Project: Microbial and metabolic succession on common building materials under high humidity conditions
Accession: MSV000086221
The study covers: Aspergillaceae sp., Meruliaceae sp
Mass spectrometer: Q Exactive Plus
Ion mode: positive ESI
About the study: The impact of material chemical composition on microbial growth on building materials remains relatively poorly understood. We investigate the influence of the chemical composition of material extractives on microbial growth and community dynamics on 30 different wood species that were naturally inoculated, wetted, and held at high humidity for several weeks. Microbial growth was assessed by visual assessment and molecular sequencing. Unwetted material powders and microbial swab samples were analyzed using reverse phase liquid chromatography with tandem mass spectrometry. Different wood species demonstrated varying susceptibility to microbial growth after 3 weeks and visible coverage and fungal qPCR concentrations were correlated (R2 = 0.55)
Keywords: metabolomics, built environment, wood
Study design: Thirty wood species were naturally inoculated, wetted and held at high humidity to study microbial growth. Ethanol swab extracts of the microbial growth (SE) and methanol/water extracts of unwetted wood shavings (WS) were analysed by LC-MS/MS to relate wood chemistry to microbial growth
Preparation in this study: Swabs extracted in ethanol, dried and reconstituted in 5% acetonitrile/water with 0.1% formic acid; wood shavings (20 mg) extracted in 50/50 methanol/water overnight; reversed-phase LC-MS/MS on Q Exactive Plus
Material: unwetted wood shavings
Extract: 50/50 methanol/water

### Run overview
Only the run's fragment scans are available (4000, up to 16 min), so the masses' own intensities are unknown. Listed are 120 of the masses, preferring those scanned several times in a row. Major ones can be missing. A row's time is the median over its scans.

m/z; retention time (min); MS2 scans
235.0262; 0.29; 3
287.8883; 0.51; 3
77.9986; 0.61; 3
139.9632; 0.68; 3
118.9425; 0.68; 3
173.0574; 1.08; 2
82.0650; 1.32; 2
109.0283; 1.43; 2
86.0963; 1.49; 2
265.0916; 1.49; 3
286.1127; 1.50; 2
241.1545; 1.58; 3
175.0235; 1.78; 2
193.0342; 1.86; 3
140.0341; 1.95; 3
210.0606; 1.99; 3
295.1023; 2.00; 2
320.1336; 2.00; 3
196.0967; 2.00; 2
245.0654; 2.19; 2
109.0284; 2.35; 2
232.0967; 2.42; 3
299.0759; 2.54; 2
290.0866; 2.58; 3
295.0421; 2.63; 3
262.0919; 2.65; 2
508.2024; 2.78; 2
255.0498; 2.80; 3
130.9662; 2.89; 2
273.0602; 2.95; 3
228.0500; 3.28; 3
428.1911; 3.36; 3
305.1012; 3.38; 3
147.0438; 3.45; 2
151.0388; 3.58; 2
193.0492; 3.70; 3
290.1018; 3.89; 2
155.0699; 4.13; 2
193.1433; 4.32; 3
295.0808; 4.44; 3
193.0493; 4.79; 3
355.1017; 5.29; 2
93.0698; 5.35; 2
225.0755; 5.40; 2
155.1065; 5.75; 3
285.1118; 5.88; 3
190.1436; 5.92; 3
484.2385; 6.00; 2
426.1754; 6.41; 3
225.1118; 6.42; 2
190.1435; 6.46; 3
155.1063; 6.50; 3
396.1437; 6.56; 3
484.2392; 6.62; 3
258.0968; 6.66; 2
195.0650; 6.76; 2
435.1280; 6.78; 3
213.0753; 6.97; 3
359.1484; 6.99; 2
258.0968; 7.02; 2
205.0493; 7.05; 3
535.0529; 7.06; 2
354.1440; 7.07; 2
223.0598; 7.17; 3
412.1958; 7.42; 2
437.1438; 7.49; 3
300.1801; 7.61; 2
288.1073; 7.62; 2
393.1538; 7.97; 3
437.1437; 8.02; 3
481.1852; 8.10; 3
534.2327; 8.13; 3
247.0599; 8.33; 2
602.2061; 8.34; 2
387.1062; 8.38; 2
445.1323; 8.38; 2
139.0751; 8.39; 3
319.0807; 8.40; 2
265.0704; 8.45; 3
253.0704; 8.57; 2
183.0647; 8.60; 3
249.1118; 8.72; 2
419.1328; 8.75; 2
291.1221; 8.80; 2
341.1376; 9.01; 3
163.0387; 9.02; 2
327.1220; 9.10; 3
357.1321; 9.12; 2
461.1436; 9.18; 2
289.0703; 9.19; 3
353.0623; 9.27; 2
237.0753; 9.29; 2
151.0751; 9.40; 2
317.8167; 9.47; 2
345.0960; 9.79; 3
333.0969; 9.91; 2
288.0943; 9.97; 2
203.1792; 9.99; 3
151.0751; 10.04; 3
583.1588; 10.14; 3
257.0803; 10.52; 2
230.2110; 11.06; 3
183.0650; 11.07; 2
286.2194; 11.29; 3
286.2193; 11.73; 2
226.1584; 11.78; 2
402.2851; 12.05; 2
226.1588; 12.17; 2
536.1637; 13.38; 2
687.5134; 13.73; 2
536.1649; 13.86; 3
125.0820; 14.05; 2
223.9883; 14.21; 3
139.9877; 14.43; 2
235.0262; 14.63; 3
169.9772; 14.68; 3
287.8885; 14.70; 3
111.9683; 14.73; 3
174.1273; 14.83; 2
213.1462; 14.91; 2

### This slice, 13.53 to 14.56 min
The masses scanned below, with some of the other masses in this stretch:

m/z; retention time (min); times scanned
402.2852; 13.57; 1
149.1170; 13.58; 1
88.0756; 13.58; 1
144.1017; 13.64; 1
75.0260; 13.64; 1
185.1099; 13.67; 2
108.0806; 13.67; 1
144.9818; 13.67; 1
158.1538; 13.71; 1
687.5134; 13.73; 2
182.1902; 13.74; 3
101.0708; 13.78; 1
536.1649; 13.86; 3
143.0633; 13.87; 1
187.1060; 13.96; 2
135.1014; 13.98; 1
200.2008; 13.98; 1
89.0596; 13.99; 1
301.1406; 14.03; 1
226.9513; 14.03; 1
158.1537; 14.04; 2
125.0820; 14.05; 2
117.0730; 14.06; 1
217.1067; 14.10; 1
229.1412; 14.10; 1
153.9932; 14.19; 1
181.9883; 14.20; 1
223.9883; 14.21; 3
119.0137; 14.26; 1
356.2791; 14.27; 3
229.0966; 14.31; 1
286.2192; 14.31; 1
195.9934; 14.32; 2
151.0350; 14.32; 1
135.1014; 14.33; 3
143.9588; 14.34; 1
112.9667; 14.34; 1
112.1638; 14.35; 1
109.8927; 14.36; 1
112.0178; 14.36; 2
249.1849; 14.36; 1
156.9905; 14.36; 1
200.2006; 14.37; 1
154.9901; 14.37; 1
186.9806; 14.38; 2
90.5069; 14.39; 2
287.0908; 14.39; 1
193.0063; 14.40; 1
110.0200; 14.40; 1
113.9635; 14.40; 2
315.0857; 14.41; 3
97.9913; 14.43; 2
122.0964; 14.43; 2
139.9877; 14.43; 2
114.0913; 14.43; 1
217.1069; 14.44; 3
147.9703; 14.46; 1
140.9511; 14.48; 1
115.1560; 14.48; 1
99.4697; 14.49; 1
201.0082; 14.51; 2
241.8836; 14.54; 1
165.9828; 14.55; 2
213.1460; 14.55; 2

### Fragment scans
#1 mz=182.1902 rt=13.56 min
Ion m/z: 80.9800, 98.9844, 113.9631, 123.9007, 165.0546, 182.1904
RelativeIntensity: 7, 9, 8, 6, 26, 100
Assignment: Tentative composition C12H24N+.

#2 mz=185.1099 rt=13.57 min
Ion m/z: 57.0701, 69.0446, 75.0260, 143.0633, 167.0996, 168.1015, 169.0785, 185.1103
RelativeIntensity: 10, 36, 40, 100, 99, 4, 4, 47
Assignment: Precursor loses H2O to 167.0996, C3H6 to 143.0633. Small ions: 69.0446 C3H5N2+, 57.0701 C4H9+.

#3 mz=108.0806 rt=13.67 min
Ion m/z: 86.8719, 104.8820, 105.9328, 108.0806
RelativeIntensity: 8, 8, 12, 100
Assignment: The ion is C7H10N+.

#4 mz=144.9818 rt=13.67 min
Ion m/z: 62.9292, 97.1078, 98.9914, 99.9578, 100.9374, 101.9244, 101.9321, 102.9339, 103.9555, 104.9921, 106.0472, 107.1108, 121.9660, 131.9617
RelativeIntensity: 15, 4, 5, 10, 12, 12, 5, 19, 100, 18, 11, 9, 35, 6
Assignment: Likely inorganic or metal-containing ion.

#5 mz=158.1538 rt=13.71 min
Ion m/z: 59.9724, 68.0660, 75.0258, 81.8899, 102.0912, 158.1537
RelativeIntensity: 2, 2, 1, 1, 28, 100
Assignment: C9H20NO+; most likely C9H19NO as [M+H]+. No structure assigned.
Peaks:
102.0912 = C5H12NO+ (loss of C4H8)
158.1537 = C9H20NO+ precursor

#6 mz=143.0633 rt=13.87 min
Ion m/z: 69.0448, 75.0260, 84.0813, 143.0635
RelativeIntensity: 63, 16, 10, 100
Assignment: C6H11N2S+; most likely C6H10N2S as [M+H]+. No structure assigned.
Peaks:
69.0448 = C3H5N2+ (loss of C3H6S)
75.0260 = C3H7S+ (loss of C3H4N2)
84.0813 = C5H10N+ (loss of CHNS)
143.0635 = C6H11N2S+ precursor
Structure candidates for C6H10N2S [M+H]+, most likely first:
2-pyrazol-1-ylpropane-2-thiol, CC(C)(S)n1cccn1, p=0.11
3-imidazol-1-ylpropane-1-thiol, SCCCn1ccnc1, p=0.05
1-imidazol-1-ylpropane-2-thiol, CC(S)Cn1ccnc1, p=0.05
other, p=0.79

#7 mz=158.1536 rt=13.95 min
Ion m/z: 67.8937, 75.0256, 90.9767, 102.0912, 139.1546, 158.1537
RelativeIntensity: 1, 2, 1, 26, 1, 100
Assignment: C9H20NO+; most likely C9H19NO as [M+H]+. No structure assigned.
Peaks:
102.0912 = C5H12NO+ (loss of C4H8)
158.1537 = C9H20NO+ precursor

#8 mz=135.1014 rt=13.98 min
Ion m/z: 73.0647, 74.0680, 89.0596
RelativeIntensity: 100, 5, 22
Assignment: The ion is C6H15O3+.
Peaks:
73.0647 = C4H9O+ (loss of C2H6O2)
89.0596 = C4H9O2+ (loss of C2H6O)

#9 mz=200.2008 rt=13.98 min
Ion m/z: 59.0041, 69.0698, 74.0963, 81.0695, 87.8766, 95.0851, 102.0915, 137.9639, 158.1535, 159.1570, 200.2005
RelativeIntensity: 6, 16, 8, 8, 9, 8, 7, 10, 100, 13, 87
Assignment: C12H26NO+; most likely C12H25NO as [M+H]+. No structure assigned.
Peaks:
69.0698 = C5H9+
74.0963 = C4H12N+
81.0695 = C6H9+
95.0851 = C7H11+
102.0915 = C5H12NO+ (loss of C7H14)
158.1535 = C9H20NO+ (loss of C3H6)
200.2005 = C12H26NO+ precursor

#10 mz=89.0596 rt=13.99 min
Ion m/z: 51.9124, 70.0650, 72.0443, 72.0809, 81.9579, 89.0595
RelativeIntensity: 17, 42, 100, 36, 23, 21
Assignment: Unknown.

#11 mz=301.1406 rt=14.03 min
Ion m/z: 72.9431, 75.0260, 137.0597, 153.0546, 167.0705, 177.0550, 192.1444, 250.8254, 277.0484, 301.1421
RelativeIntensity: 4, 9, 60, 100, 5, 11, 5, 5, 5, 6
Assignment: C16H22NaO4+; most likely C16H22O4 as [M+Na]+. No structure assigned. This ion alone may not settle the call.
Peaks:
137.0597 = C8H9O2+
153.0546 = C8H9O3+
167.0705 = C9H11O3+
177.0550 = C10H9O3+
301.1421 = C16H22NaO4+ precursor

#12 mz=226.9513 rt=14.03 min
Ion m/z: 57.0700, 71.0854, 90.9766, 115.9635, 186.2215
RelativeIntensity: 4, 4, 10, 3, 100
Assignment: Likely salt cluster ion.

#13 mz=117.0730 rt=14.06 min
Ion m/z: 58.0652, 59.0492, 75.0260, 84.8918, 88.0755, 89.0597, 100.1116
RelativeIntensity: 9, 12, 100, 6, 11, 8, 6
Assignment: Precursor loses C3H6 to 75.0260.

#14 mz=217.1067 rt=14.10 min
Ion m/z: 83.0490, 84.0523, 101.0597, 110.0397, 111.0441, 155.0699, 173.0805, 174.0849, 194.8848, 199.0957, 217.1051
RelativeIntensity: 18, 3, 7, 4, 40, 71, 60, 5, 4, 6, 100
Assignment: Tentative formulas, best first: C10H17O5+ 0.83. The first would be C10H16O5 as [M+H]+. If C10H17O5+: peaks explained: 199.0957 C10H15O4+, 173.0805 C8H13O4+, 155.0699 C8H11O3+, 111.0441 C6H7O2+, 101.0597 C5H9O2+, 83.0490 C5H7O+.

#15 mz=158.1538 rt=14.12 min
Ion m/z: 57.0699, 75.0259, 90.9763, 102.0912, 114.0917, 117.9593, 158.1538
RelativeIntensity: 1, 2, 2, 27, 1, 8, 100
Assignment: C9H20NO+; most likely C9H19NO as [M+H]+. No structure assigned.
Peaks:
57.0699 = C4H9+
102.0912 = C5H12NO+ (loss of C4H8)
114.0917 = C6H12NO+ (loss of C3H8)
158.1538 = C9H20NO+ precursor

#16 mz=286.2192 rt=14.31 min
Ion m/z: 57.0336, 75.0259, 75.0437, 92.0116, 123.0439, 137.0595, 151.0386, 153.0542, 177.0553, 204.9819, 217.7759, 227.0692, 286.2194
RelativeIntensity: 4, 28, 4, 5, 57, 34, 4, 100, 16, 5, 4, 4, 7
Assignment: Tentative composition C16H32NOS+. This ion alone may not settle the call. Much of the strong signal is not assigned to this ion.

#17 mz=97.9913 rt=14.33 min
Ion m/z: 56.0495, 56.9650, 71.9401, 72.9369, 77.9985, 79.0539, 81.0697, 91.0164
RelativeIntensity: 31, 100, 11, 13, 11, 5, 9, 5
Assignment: Likely inorganic or metal-containing ion. This scan alone may not settle the call.

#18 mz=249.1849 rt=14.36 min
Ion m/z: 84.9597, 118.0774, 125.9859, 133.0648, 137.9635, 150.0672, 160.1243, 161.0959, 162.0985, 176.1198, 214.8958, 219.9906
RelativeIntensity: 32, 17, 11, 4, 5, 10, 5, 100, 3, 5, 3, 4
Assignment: C16H25O2+; most likely C16H24O2 as [M+H]+. No structure assigned.
Peaks:
118.0774 = C9H10+•
161.0959 = C11H13O+ (loss of C5H12O)

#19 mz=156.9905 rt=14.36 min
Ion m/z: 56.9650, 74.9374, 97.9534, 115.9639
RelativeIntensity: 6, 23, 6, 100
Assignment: Likely inorganic or metal-containing ion.

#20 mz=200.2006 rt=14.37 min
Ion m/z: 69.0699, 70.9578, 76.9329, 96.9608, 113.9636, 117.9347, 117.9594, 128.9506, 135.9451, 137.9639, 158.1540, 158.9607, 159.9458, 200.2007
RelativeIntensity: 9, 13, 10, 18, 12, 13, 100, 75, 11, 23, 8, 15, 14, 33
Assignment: Likely inorganic or metal-containing ion.

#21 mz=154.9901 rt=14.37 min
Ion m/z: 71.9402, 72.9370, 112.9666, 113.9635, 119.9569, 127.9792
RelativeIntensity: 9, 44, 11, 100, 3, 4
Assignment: Likely inorganic or metal-containing ion.

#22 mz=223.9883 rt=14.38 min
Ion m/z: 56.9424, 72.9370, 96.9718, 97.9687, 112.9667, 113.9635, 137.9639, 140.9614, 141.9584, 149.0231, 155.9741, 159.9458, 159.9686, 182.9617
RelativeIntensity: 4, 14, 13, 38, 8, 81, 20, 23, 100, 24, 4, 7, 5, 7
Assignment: Likely inorganic or metal-containing ion.

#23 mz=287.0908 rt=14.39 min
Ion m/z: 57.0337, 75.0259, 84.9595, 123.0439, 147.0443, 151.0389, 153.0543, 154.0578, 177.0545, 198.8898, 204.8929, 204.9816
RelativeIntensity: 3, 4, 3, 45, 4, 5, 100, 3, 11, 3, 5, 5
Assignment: C16H15O5+; most likely C16H14O5 as [M+H]+. No structure assigned.
Peaks:
123.0439 = C7H7O2+
147.0443 = C9H7O2+
151.0389 = C8H7O3+
153.0543 = C8H9O3+
177.0545 = C10H9O3+

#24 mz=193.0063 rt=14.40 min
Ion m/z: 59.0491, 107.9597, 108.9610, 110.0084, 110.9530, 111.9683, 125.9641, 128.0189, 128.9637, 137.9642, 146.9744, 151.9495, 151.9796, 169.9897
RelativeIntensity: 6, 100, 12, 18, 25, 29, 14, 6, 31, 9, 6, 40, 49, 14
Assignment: Likely inorganic or metal-containing ion.

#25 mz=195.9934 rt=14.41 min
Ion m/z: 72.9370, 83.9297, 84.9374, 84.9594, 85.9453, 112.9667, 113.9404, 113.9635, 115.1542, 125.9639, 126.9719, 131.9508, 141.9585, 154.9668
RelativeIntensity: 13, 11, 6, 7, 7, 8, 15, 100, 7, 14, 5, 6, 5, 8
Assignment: Likely inorganic or metal-containing ion.

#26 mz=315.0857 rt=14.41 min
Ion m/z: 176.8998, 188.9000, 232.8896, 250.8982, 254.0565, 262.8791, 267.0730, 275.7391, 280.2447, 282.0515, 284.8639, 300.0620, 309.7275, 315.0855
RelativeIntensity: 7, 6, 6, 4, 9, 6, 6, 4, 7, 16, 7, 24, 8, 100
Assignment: C17H15O6+; most likely C17H14O6 as [M+H]+. No structure assigned.

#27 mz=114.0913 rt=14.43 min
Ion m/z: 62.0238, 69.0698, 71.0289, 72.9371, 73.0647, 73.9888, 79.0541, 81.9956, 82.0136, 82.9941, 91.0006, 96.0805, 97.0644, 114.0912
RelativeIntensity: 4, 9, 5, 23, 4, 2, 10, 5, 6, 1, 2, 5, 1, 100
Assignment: The ion is C6H12NO+.

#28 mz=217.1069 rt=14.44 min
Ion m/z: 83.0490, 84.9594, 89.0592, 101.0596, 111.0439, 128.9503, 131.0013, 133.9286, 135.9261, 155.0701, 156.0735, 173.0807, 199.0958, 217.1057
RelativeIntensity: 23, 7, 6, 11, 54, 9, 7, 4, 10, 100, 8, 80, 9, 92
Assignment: The ion is C10H17O5+.
Peaks:
83.0490 = C5H7O+
89.0592 = C4H9O2+
101.0596 = C5H9O2+
111.0439 = C6H7O2+
155.0701 = C8H11O3+ (loss of C2H6O2)
173.0807 = C8H13O4+ (loss of C2H4O)
199.0958 = C10H15O4+ (loss of H2O)
217.1057 = C10H17O5+ precursor

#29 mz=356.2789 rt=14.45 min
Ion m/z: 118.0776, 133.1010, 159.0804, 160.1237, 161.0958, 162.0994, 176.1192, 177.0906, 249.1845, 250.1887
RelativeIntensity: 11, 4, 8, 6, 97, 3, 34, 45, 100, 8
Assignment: Tentative composition C20H38NO4+.
Peaks:
118.0776 = C9H10+•
159.0804 = C11H11O+
161.0958 = C11H13O+
176.1192 = C12H16O+•
177.0906 = C11H13O2+

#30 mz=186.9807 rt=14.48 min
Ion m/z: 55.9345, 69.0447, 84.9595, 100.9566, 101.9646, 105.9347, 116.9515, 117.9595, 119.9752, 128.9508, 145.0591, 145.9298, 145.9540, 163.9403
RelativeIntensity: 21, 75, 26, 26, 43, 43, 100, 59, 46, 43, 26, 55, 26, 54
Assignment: Likely inorganic or metal-containing ion.

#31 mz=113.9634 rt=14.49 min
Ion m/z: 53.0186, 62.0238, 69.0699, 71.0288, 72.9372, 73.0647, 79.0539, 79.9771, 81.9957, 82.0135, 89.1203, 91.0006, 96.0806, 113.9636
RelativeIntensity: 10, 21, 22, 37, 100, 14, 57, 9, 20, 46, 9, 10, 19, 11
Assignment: Unknown.

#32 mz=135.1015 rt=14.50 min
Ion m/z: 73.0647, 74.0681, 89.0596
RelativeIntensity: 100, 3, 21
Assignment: Likely 2-(2-Ethoxyethoxy)ethanol, CCOCCOCCO (C6H14O3, [M+H]+).
Peaks:
73.0647 = C4H9O+ (*CCOCC)
89.0596 = C4H9O2+ (loss of C2H6O)
Structure candidates for C6H14O3 [M+H]+, most likely first:
2-(2-Ethoxyethoxy)ethanol, CCOCCOCCO, p=0.80
other, p=0.20

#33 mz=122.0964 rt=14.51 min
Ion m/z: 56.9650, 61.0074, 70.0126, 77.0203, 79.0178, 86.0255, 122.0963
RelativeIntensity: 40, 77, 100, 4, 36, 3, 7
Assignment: Tentative composition C8H12N+. The call may need more than this one scan. Much of the strong signal is not assigned to this ion.

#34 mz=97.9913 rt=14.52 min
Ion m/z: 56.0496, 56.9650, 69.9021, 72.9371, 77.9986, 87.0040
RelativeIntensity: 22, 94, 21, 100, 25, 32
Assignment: Likely inorganic or metal-containing ion. This scan alone may not settle the call.

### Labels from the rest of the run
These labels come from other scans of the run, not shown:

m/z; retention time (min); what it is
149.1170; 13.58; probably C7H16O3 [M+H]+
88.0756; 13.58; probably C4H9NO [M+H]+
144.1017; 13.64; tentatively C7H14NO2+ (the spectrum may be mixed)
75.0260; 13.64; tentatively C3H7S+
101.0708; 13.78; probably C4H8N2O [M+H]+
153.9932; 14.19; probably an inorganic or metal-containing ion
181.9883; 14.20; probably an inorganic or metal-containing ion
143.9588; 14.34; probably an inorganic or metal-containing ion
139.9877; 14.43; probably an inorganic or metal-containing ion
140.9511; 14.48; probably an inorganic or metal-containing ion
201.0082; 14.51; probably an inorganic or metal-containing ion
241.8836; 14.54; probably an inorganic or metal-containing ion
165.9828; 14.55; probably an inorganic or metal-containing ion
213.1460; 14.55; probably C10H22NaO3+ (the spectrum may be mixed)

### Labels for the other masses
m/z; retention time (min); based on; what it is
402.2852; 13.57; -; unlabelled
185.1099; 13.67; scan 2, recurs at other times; unlabelled (perhaps background, or a peak's tail)
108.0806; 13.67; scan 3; probably C7H10N+
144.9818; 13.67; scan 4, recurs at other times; probably an inorganic or metal-containing ion (perhaps background, or a peak's tail)
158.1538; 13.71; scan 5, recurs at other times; probably C9H19NO [M+H]+ (perhaps background, or a peak's tail)
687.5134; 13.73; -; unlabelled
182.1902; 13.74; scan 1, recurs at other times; tentatively C12H24N+ (perhaps background, or a peak's tail)
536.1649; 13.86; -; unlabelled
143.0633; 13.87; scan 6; probably C6H10N2S [M+H]+
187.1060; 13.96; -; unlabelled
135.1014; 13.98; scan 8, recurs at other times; C6H15O3+ (perhaps background, or a peak's tail)
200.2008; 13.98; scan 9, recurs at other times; probably C12H25NO [M+H]+ (perhaps background, or a peak's tail)
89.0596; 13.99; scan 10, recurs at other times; unlabelled (perhaps background, or a peak's tail)
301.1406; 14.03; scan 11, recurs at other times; probably C16H22O4 [M+Na]+ (perhaps background, or a peak's tail)
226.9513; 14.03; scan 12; probably a salt cluster ion
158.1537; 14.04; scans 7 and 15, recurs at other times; probably C9H19NO [M+H]+ (perhaps background, or a peak's tail)
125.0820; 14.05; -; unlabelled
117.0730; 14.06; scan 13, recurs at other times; unlabelled (perhaps background, or a peak's tail)
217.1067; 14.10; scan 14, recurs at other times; unlabelled (perhaps background, or a peak's tail)
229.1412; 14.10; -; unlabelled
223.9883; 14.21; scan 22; probably an inorganic or metal-containing ion
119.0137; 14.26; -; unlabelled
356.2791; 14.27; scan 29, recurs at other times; tentatively C20H38NO4+ (perhaps background, or a peak's tail)
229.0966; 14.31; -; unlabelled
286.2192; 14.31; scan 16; tentatively C16H32NOS+ (the spectrum may be mixed)
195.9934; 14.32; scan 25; probably an inorganic or metal-containing ion
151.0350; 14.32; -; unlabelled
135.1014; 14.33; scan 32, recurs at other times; likely 2-(2-Ethoxyethoxy)ethanol, C6H14O3 [M+H]+, usually a lab contaminant (perhaps background, or a peak's tail)
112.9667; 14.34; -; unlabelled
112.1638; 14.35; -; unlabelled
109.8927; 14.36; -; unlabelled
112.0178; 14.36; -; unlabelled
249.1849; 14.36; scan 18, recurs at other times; probably C16H24O2 [M+H]+ (perhaps background, or a peak's tail)
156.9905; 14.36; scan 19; probably an inorganic or metal-containing ion
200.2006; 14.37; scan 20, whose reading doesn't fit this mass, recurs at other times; unlabelled (perhaps background, or a peak's tail)
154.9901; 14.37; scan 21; probably an inorganic or metal-containing ion
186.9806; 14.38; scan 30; probably an inorganic or metal-containing ion
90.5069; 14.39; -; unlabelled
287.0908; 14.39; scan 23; probably C16H14O5 [M+H]+
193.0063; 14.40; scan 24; probably an inorganic or metal-containing ion
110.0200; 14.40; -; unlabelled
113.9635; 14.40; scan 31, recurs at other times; unlabelled (perhaps background, or a peak's tail)
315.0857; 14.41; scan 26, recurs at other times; probably C17H14O6 [M+H]+ (perhaps background, or a peak's tail)
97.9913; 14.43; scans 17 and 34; probably an inorganic or metal-containing ion
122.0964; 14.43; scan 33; tentatively C8H12N+ (the spectrum may be mixed)
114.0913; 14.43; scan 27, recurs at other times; probably C6H12NO+ (perhaps background, or a peak's tail)
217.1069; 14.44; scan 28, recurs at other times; C10H17O5+ (perhaps background, or a peak's tail)
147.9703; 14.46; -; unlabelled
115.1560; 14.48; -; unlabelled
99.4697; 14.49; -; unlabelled